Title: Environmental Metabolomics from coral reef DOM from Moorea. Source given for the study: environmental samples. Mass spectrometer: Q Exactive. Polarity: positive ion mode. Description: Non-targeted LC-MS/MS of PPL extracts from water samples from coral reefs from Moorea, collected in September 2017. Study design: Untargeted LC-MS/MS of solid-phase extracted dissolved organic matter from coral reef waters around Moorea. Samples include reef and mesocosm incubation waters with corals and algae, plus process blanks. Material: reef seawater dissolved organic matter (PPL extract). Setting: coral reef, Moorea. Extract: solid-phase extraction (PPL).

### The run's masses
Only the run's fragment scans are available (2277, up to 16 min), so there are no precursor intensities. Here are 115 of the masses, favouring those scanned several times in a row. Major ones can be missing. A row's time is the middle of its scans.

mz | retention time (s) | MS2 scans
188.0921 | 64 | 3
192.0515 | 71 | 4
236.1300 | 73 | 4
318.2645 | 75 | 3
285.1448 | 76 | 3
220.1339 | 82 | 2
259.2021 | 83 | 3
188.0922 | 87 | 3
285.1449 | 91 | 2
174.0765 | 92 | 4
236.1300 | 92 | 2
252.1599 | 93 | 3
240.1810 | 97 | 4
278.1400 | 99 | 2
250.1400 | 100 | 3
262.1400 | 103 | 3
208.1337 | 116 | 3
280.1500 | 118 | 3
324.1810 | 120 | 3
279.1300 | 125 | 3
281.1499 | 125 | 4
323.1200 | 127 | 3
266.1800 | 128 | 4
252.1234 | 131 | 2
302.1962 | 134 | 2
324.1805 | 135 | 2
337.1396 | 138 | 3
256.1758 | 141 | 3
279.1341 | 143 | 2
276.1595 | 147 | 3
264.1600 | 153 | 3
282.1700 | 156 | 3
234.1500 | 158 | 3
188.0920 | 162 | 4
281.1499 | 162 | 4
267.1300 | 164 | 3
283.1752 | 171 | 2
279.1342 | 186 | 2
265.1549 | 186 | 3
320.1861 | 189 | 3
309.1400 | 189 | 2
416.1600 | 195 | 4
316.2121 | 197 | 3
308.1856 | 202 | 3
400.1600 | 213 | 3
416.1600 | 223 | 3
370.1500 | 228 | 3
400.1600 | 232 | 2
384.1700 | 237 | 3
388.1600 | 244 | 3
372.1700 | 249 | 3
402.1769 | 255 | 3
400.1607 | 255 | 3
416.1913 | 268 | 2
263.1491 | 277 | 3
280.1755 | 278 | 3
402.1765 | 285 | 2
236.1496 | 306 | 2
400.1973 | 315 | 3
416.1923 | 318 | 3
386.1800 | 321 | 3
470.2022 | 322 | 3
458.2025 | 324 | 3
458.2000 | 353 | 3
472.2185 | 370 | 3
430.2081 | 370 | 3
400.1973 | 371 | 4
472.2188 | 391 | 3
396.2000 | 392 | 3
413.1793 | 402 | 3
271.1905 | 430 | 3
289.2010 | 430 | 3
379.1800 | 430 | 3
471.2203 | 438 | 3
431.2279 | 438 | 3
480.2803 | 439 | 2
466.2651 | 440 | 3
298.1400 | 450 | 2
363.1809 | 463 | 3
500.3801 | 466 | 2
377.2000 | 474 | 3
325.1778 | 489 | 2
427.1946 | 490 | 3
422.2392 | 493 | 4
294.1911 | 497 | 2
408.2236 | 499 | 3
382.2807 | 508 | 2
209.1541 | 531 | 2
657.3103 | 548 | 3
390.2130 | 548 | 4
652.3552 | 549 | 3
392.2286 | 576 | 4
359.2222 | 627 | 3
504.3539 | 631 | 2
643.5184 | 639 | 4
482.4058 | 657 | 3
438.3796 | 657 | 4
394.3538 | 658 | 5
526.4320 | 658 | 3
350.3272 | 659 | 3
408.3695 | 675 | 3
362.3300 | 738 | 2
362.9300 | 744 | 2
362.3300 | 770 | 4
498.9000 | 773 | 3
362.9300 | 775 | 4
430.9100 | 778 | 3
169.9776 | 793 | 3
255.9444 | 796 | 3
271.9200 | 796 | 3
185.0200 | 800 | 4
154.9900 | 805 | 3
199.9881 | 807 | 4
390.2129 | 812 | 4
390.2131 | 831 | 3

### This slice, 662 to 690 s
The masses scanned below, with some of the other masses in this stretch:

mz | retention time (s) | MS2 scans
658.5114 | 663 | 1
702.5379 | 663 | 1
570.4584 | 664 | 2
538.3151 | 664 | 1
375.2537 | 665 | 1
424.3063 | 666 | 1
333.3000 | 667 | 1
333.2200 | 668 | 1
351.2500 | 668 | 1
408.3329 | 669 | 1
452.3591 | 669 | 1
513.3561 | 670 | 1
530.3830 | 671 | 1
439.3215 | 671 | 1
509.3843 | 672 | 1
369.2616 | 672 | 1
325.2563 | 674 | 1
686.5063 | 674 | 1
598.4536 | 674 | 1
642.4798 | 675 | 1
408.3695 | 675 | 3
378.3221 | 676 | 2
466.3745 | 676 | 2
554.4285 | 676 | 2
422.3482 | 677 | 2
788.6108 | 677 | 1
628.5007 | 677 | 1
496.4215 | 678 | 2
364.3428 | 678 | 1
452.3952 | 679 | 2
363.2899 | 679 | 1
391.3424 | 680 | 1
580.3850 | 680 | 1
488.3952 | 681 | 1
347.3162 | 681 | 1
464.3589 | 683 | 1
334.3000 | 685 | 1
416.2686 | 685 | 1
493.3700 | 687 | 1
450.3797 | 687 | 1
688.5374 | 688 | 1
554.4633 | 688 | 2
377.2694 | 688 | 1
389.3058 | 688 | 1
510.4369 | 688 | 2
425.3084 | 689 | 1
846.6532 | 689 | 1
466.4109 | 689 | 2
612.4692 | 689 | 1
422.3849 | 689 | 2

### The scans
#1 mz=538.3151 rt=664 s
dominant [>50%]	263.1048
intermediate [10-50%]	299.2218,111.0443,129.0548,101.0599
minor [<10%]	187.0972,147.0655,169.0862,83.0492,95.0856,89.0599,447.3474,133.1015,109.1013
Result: Ion formula C30H45NNaO6+; adduct and structure open. This ion alone may not settle the call. (p = 0.91).
Annotated peaks:
  83.0492 C5H7O+
  101.0599 C5H9O2+
  111.0443 C6H7O2+
  129.0548 C6H9O3+
  147.0655 C6H11O4+
  169.0862 C9H13O3+
  187.0972 C9H15O4+
  263.1048 C16H16NaO2+
  299.2218 C17H31O4+

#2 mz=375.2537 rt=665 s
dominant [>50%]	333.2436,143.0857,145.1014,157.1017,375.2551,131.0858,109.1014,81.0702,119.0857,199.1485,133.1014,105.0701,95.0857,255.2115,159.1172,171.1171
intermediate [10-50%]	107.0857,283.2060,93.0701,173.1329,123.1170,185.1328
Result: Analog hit: a known compound | CC1=CC(=O)C(=O)C(C)CC(CO)C(C)CC2C=C(C)C2CC1 | [M+H]+ | delta +56.0262 | +C3H4O. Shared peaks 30, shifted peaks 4. So [M+H]+ of C23H34O4. Treat the relationship as a lead only.
Annotated peaks:
  81.0702 C6H9+
  93.0701 C7H9+
  95.0857 C7H11+
  105.0701 C8H9+
  107.0857 C8H11+
  109.1014 C8H13+
  119.0857 C9H11+
  123.1170 C9H15+
  131.0858 C10H11+
  133.1014 C10H13+
  143.0857 C11H11+
  145.1014 C11H13+
  157.1017 C12H13+
  159.1172 C12H15+
  171.1171 C13H15+
  173.1329 C13H17+
  185.1328 C14H17+ (C9H18O4 lost)
  199.1485 C15H19+ (C8H16O4 lost)
  283.2060 C20H27O+ (C3H8O3 lost)
  375.2551 C23H35O4+ (precursor)

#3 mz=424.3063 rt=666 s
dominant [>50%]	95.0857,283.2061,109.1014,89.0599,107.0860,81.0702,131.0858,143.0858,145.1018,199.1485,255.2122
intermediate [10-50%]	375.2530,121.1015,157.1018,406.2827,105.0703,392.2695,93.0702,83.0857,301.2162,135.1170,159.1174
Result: Likely formula C24H38O5 ([M+NH4]+, ion C24H42NO5+). (p = 0.95).
Annotated peaks:
  81.0702 C6H9+
  83.0857 C6H11+
  93.0702 C7H9+
  95.0857 C7H11+
  105.0703 C8H9+
  107.0860 C8H11+
  109.1014 C8H13+
  121.1015 C9H13+
  131.0858 C10H11+
  135.1170 C10H15+
  143.0858 C11H11+
  145.1018 C11H13+
  157.1018 C12H13+
  159.1174 C12H15+
  199.1485 C15H19+
  375.2530 C23H35O4+

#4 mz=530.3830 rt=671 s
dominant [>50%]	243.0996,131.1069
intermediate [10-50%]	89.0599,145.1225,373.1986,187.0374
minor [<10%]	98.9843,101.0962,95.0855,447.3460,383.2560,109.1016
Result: Ion formula probably C25H57NO8P+. This ion alone may not settle the call. (p = 0.71).
Annotated peaks:
  89.0599 C4H9O2+
  95.0855 C7H11+
  98.9843 H4O4P+
  101.0962 C6H13O+
  131.1069 C7H15O2+
  145.1225 C8H17O2+
  187.0374 C4H12O6P+
  243.0996 C8H20O6P+
  373.1986 C15H34O8P+ (C10H23N lost)

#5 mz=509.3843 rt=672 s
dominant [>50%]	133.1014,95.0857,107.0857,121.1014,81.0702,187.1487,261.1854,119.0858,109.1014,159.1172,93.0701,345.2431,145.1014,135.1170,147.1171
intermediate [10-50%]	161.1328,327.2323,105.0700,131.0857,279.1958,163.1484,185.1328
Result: Likely formula C30H52O6 ([M+H]+, ion C30H53O6+). (p = 0.87).
Annotated peaks:
  81.0702 C6H9+
  93.0701 C7H9+
  95.0857 C7H11+
  105.0700 C8H9+
  107.0857 C8H11+
  109.1014 C8H13+
  119.0858 C9H11+
  121.1014 C9H13+
  131.0857 C10H11+
  133.1014 C10H13+
  135.1170 C10H15+
  145.1014 C11H13+
  147.1171 C11H15+
  159.1172 C12H15+
  161.1328 C12H17+
  163.1484 C12H19+
  185.1328 C14H17+
  187.1487 C14H19+
  261.1854 C17H25O2+
  279.1958 C17H27O3+

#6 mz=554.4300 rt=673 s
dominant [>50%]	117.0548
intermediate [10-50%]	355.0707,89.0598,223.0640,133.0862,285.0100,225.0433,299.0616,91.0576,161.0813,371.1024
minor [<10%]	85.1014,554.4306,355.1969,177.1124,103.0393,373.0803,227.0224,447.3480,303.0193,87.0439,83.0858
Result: Likely CCCCCCCCCCCCCOCCOCCOCCOCCOCCOCCOCC(=O)OC or a close isomer (C28H56O9, [M+NH4]+). (p = 0.71). Likely class: Carboxylic acids and derivatives.
Annotated peaks:
  85.1014 C6H13+
  89.0598 C4H9O2+
  117.0548 C5H9O3+
  133.0862 C6H13O3+
  161.0813 C7H13O4+
  177.1124 C8H17O4+
  355.1969 C15H31O9+ (C13H29N lost)
  554.4306 C28H60NO9+ (precursor)

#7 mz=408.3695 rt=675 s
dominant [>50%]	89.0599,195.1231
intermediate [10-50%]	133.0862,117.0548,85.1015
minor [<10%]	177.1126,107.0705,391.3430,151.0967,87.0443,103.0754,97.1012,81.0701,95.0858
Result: By mass alone: 151.0967 C6H15O4+, 133.0862 C6H13O3+, 117.0548 C5H9O3+, 107.0705 C4H11O3+, 89.0599 C4H9O2+, 85.1015 C6H13+. Commonly read as 133.0862 (polyethylene glycol unit), 89.0599 (polyethylene glycol unit), though other structures fit. No confident formula. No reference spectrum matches.

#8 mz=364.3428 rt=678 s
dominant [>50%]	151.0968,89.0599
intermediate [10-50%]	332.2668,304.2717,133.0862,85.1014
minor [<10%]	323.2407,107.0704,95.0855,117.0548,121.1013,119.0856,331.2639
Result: Likely formula C20H42O4 ([M+NH4]+, ion C20H46NO4+). (p = 0.86). Likely class: Organooxygen compounds.
Ranked candidates for C20H42O4 [M+NH4]+:
  2-[2-(2-tetradecoxyethoxy)ethoxy]ethanol, CCCCCCCCCCCCCCOCCOCCOCCO: 0.46
  2-[2-(2-tetradecan-2-yloxyethoxy)ethoxy]ethanol, CCCCCCCCCCCCC(C)OCCOCCOCCO: 0.09
  not listed: 0.45
Annotated peaks:
  85.1014 C6H13+
  107.0704 C4H11O3+
  151.0968 C6H15O4+

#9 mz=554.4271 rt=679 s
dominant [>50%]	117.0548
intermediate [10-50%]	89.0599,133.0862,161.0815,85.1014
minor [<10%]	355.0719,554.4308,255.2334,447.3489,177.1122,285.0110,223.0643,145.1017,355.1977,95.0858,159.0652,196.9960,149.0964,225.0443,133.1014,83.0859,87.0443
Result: [M+NH4]+ of C28H56O9; a weak lead is CCCCCCCCCCCCCOCCOCCOCCOCCOCCOCCOCC(=O)OC or something close to it. (p = 0.70). Likely class: Carboxylic acids and derivatives.
Annotated peaks:
  85.1014 C6H13+
  89.0599 C4H9O2+
  117.0548 C5H9O3+
  133.0862 C6H13O3+
  145.1017 C11H13+
  161.0815 C7H13O4+
  177.1122 C8H17O4+
  554.4308 C28H60NO9+ (precursor)

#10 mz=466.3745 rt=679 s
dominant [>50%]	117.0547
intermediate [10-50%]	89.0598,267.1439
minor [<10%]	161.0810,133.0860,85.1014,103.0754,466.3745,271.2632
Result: [M+NH4]+ of C24H48O7; a weak lead is CCCCCCCCCCCCCOCCOCCOCCOCCOCC(=O)OC or something close to it. (p = 0.62). Likely class: Carboxylic acids and derivatives.
Annotated peaks:
  85.1014 C6H13+
  103.0754 C5H11O2+
  117.0547 C5H9O3+
  161.0810 C7H13O4+
  267.1439 C11H23O7+ (C13H29N lost)
  466.3745 C24H52NO7+ (precursor)

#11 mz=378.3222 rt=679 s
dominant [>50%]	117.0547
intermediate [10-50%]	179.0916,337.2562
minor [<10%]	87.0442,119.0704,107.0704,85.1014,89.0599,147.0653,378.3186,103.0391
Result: [M+NH4]+ of C20H40O5; a weak lead is methyl 2-[2-(2-tridecoxyethoxy)ethoxy]acetate, CCCCCCCCCCCCCOCCOCCOCC(=O)OC or something close to it. (p = 0.54).
Annotated peaks:
  85.1014 C6H13+
  87.0442 C4H7O2+
  107.0704 C4H11O3+
  117.0547 C5H9O3+
  119.0704 C5H11O3+
  179.0916 C7H15O5+ (C13H29N lost)
  378.3186 C20H44NO5+ (precursor)

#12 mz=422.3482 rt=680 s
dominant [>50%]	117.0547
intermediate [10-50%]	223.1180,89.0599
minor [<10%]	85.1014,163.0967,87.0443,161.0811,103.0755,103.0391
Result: [M+NH4]+ of C22H44O6; a weak lead is methyl 2-[2-[2-(2-tridecoxyethoxy)ethoxy]ethoxy]acetate, CCCCCCCCCCCCCOCCOCCOCCOCC(=O)OC or something close to it. (p = 0.62). Likely class: Carboxylic acids and derivatives.
Annotated peaks:
  85.1014 C6H13+
  87.0443 C4H7O2+
  117.0547 C5H9O3+
  163.0967 C7H15O4+
  223.1180 C9H19O6+ (C13H29N lost)

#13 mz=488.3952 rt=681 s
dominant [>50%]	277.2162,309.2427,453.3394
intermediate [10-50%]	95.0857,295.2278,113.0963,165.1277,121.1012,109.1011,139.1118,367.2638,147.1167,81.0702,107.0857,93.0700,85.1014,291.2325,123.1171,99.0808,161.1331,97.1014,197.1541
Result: Ion formula probably C27H54NO6+. This ion alone may not settle the call. (p = 0.51).
Annotated peaks:
  81.0702 C6H9+
  85.1014 C6H13+
  93.0700 C7H9+
  95.0857 C7H11+
  97.1014 C7H13+
  99.0808 C6H11O+
  107.0857 C8H11+
  109.1011 C8H13+
  113.0963 C7H13O+
  121.1012 C9H13+
  123.1171 C9H15+
  139.1118 C9H15O+
  147.1167 C11H15+
  161.1331 C12H17+
  165.1277 C11H17O+
  197.1541 C12H21O2+

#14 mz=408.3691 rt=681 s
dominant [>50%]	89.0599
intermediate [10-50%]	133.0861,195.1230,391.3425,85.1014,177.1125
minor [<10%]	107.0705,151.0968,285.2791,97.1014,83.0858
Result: [M+NH4]+ of C22H46O5; a weak lead is 2-[2-[2-(2-tetradecoxyethoxy)ethoxy]ethoxy]ethanol, CCCCCCCCCCCCCCOCCOCCOCCOCCO or something close to it. (p = 0.69). Likely class: Organooxygen compounds.
Annotated peaks:
  85.1014 C6H13+
  107.0705 C4H11O3+
  151.0968 C6H15O4+
  195.1230 C8H19O5+
  391.3425 C22H47O5+ (NH3 lost)

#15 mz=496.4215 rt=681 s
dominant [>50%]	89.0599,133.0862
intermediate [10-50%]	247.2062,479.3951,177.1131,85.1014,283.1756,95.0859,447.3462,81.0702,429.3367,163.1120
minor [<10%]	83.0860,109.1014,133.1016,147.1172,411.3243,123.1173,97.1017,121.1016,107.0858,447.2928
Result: [M+NH4]+ of C26H54O7; a weak lead is 3,6,9,12,15,18-Hexaoxadotriacontan-1-ol, CCCCCCCCCCCCCCOCCOCCOCCOCCOCCOCCO or something close to it. A better scan would help confirm this. (p = 0.50).
Ranked candidates for C26H54O7 [M+NH4]+:
  3,6,9,12,15,18-Hexaoxadotriacontan-1-ol, CCCCCCCCCCCCCCOCCOCCOCCOCCOCCOCCO: 0.24
  not listed: 0.76
Annotated peaks:
  81.0702 C6H9+
  83.0860 C6H11+
  85.1014 C6H13+
  95.0859 C7H11+
  97.1017 C7H13+
  109.1014 C8H13+
  121.1016 C9H13+
  123.1173 C9H15+
  133.1016 C10H13+
  147.1172 C11H15+
  163.1120 C11H15O+
  247.2062 C17H27O+
  283.1756 C12H27O7+
  479.3951 C26H55O7+ (NH3 lost)

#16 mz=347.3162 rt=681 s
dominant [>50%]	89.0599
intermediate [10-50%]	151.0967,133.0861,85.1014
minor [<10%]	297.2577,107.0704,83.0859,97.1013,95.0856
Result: Appears at about the same time as scan 8, and together they fit one molecule, C20H42O4, as [M+NH4]+ there and [M+H]+ here. Likely 2-[2-(2-tetradecoxyethoxy)ethoxy]ethanol, CCCCCCCCCCCCCCOCCOCCOCCO or a close isomer (C20H42O4, [M+H]+). (p = 0.72). Likely class: Organooxygen compounds.
Annotated peaks:
  85.1014 C6H13+
  107.0704 C4H11O3+
  151.0967 C6H15O4+ (C14H28 lost)

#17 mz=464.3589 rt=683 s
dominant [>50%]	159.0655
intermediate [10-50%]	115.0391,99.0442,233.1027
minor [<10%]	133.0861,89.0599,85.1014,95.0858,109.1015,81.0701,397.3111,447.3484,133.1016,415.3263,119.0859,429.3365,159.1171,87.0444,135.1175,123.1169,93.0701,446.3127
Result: Likely formula C24H46O7 ([M+NH4]+, ion C24H50NO7+). (p = 0.74).
Annotated peaks:
  81.0701 C6H9+
  85.1014 C6H13+
  95.0858 C7H11+
  99.0442 C5H7O2+
  109.1015 C8H13+
  115.0391 C5H7O3+
  159.0655 C7H11O4+
  233.1027 C10H17O6+

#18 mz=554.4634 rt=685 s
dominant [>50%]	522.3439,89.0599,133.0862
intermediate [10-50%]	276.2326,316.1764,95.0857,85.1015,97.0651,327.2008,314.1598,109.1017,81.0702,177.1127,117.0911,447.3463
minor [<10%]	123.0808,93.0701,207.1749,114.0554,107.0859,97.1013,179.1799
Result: Ion formula probably C29H64NO8+. (p = 0.51).
Annotated peaks:
  81.0702 C6H9+
  85.1015 C6H13+
  93.0701 C7H9+
  95.0857 C7H11+
  97.0651 C6H9O+
  97.1013 C7H13+
  107.0859 C8H11+
  109.1017 C8H13+
  117.0911 C6H13O2+
  123.0808 C8H11O+
  179.1799 C13H23+
  207.1749 C14H23O+
  276.2326 C18H30NO+
  327.2008 C14H31O8+

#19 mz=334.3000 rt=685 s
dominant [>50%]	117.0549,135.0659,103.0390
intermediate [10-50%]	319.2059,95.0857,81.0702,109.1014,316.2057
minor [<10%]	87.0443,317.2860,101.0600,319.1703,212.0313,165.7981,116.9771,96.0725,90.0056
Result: By mass alone: 117.0549 C5H9O3+, 109.1014 C8H13+, 103.0390 C4H7O3+, 101.0600 C5H9O2+, 95.0857 C7H11+, 87.0443 C4H7O2+, 81.0702 C6H9+. No confident formula. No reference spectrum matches.

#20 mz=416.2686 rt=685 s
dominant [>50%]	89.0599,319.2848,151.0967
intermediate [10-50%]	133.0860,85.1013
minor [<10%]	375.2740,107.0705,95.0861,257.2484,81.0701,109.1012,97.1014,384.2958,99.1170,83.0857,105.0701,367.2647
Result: [M+NH4]+ of C18H38O7S; a weak lead is 2-[2-(2-dodecoxyethoxy)ethoxy]ethyl hydrogen sulfate, CCCCCCCCCCCCOCCOCCOCCOS(=O)(=O)O or something close to it. (p = 0.70). Likely class: Organic sulfuric acids and derivatives.
Annotated peaks:
  85.1013 C6H13+
  89.0599 C4H9O2+
  95.0861 C7H11+
  107.0705 C4H11O3+
  133.0860 C6H13O3+
  151.0967 C6H15O4+
  257.2484 C16H33O2+
  319.2848 C18H39O4+ (H3NO3S lost)

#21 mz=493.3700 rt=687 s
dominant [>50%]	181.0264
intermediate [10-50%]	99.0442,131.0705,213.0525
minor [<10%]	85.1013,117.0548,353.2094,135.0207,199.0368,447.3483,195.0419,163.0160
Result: By mass alone: 131.0705 C6H11O3+, 117.0548 C5H9O3+, 99.0442 C5H7O2+, 85.1013 C6H13+. No confident formula. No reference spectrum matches.

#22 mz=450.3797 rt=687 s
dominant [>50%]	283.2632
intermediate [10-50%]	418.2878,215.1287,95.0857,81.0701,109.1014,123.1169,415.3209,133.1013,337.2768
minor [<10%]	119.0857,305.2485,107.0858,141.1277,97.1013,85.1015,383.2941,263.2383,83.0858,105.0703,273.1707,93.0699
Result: Ion formula C24H52NO6+; adduct and structure open. A better scan would help confirm this.

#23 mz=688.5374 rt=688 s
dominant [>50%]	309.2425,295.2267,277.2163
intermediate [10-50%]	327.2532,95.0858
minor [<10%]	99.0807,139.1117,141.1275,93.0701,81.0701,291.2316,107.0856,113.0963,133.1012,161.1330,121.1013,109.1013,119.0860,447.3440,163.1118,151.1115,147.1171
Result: Formula candidates: C38H74NO9+ 0.83. Top candidate: [M+H]+ of C38H73NO9. Under C38H74NO9+: peaks explained: 327.2532 C19H35O4+, 309.2425 C19H33O3+, 295.2267 C18H31O3+, 291.2316 C19H31O2+, 277.2163 C18H29O2+, 161.1330 C12H17+, 141.1275 C9H17O+, 139.1117 C9H15O+, 133.1012 C10H13+, 121.1013 C9H13+, 119.0860 C9H11+, 113.0963 C7H13O+, 109.1013 C8H13+, 107.0856 C8H11+, 99.0807 C6H11O+, 95.0858 C7H11+, 93.0701 C7H9+, 81.0701 C6H9+. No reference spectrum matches.

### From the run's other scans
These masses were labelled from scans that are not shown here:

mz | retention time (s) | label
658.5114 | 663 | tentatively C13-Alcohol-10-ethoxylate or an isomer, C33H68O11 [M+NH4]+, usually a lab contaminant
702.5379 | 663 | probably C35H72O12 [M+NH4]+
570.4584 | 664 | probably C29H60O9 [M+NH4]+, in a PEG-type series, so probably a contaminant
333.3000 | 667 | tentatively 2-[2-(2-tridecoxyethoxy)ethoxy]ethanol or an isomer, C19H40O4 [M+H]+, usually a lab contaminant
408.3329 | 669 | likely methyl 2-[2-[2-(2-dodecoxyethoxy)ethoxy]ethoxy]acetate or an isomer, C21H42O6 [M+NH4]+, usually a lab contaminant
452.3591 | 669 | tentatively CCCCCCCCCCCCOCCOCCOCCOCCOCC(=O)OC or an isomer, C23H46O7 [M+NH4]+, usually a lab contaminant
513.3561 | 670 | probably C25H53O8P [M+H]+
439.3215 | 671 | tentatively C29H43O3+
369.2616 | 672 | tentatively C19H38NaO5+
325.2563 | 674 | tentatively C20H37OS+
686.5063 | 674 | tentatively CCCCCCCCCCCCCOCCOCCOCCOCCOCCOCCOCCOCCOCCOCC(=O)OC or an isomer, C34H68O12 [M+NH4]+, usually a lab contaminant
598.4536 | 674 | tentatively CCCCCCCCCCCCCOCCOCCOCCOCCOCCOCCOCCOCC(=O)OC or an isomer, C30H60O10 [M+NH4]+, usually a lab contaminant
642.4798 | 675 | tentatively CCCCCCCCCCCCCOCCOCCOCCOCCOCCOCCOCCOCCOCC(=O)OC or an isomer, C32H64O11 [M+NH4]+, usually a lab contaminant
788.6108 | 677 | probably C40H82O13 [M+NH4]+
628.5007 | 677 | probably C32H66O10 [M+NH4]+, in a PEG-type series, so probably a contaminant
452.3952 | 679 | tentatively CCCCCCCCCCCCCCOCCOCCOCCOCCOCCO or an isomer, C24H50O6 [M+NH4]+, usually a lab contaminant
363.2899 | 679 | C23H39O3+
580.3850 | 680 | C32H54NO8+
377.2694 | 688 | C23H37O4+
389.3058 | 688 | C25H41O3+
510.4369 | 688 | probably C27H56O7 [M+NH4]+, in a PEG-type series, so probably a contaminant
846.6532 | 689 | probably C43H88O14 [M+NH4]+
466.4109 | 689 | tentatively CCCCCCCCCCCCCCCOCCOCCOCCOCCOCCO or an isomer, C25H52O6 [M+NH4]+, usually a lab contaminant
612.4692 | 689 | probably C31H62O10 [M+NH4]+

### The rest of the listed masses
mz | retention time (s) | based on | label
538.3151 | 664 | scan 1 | probably C30H45NNaO6+
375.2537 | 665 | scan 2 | probably C23H34O4 [M+H]+
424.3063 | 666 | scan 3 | probably C24H38O5 [M+NH4]+
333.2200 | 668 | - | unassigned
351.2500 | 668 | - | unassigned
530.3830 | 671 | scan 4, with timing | probably [M+NH4]+ of the molecule that gives 513.3561 (C25H53O8P)
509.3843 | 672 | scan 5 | probably C30H52O6 [M+H]+
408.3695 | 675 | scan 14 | tentatively 2-[2-[2-(2-tetradecoxyethoxy)ethoxy]ethoxy]ethanol or an isomer, C22H46O5 [M+NH4]+, usually a lab contaminant
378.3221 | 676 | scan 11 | tentatively methyl 2-[2-(2-tridecoxyethoxy)ethoxy]acetate or an isomer, C20H40O5 [M+NH4]+, usually a lab contaminant
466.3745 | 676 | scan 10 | tentatively CCCCCCCCCCCCCOCCOCCOCCOCCOCC(=O)OC or an isomer, C24H48O7 [M+NH4]+, usually a lab contaminant
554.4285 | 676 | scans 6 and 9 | likely CCCCCCCCCCCCCOCCOCCOCCOCCOCCOCCOCC(=O)OC or an isomer, C28H56O9 [M+NH4]+, usually a lab contaminant
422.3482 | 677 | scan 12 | tentatively methyl 2-[2-[2-(2-tridecoxyethoxy)ethoxy]ethoxy]acetate or an isomer, C22H44O6 [M+NH4]+, usually a lab contaminant
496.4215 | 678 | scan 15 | tentatively 3,6,9,12,15,18-Hexaoxadotriacontan-1-ol or an isomer, C26H54O7 [M+NH4]+, usually a lab contaminant
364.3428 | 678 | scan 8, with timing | probably [M+NH4]+ of the molecule that gives 347.3162 (likely 2-[2-(2-tetradecoxyethoxy)ethoxy]ethanol or an isomer), usually a lab contaminant
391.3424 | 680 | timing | probably [M+H]+ of the molecule that gives 408.3695 (C22H46O5), usually a lab contaminant
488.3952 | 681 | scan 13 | tentatively C27H54NO6+
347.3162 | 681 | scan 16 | likely 2-[2-(2-tetradecoxyethoxy)ethoxy]ethanol or an isomer, C20H42O4 [M+H]+, usually a lab contaminant
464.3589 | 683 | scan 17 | probably C24H46O7 [M+NH4]+
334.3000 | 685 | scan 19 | unassigned
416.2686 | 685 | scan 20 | tentatively 2-[2-(2-dodecoxyethoxy)ethoxy]ethyl hydrogen sulfate or an isomer, C18H38O7S [M+NH4]+, usually a lab contaminant
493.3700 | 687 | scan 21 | unassigned
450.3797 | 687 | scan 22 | probably C24H52NO6+
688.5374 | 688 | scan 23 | unassigned
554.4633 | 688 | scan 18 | tentatively C29H64NO8+, in a PEG-type series, so probably a contaminant
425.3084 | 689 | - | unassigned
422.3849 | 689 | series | probably an ethoxylated polymer, one of a series with steps of C2H4O

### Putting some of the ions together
- At 670 s, 2 masses probably come from one molecule, C25H53O8P: 513.3561 [M+H]+ and 530.3830 [M+NH4]+.
- At 675 s, 2 masses probably come from one molecule, tentatively 2-[2-[2-(2-tetradecoxyethoxy)ethoxy]ethoxy]ethanol or an isomer (C22H46O5), usually a lab contaminant: 408.3695 [M+NH4]+ and 391.3424 [M+H]+.
- At 681 s, 2 masses probably come from one molecule, likely 2-[2-(2-tetradecoxyethoxy)ethoxy]ethanol or an isomer (C20H42O4), usually a lab contaminant: 347.3162 [M+H]+ and 364.3428 [M+NH4]+.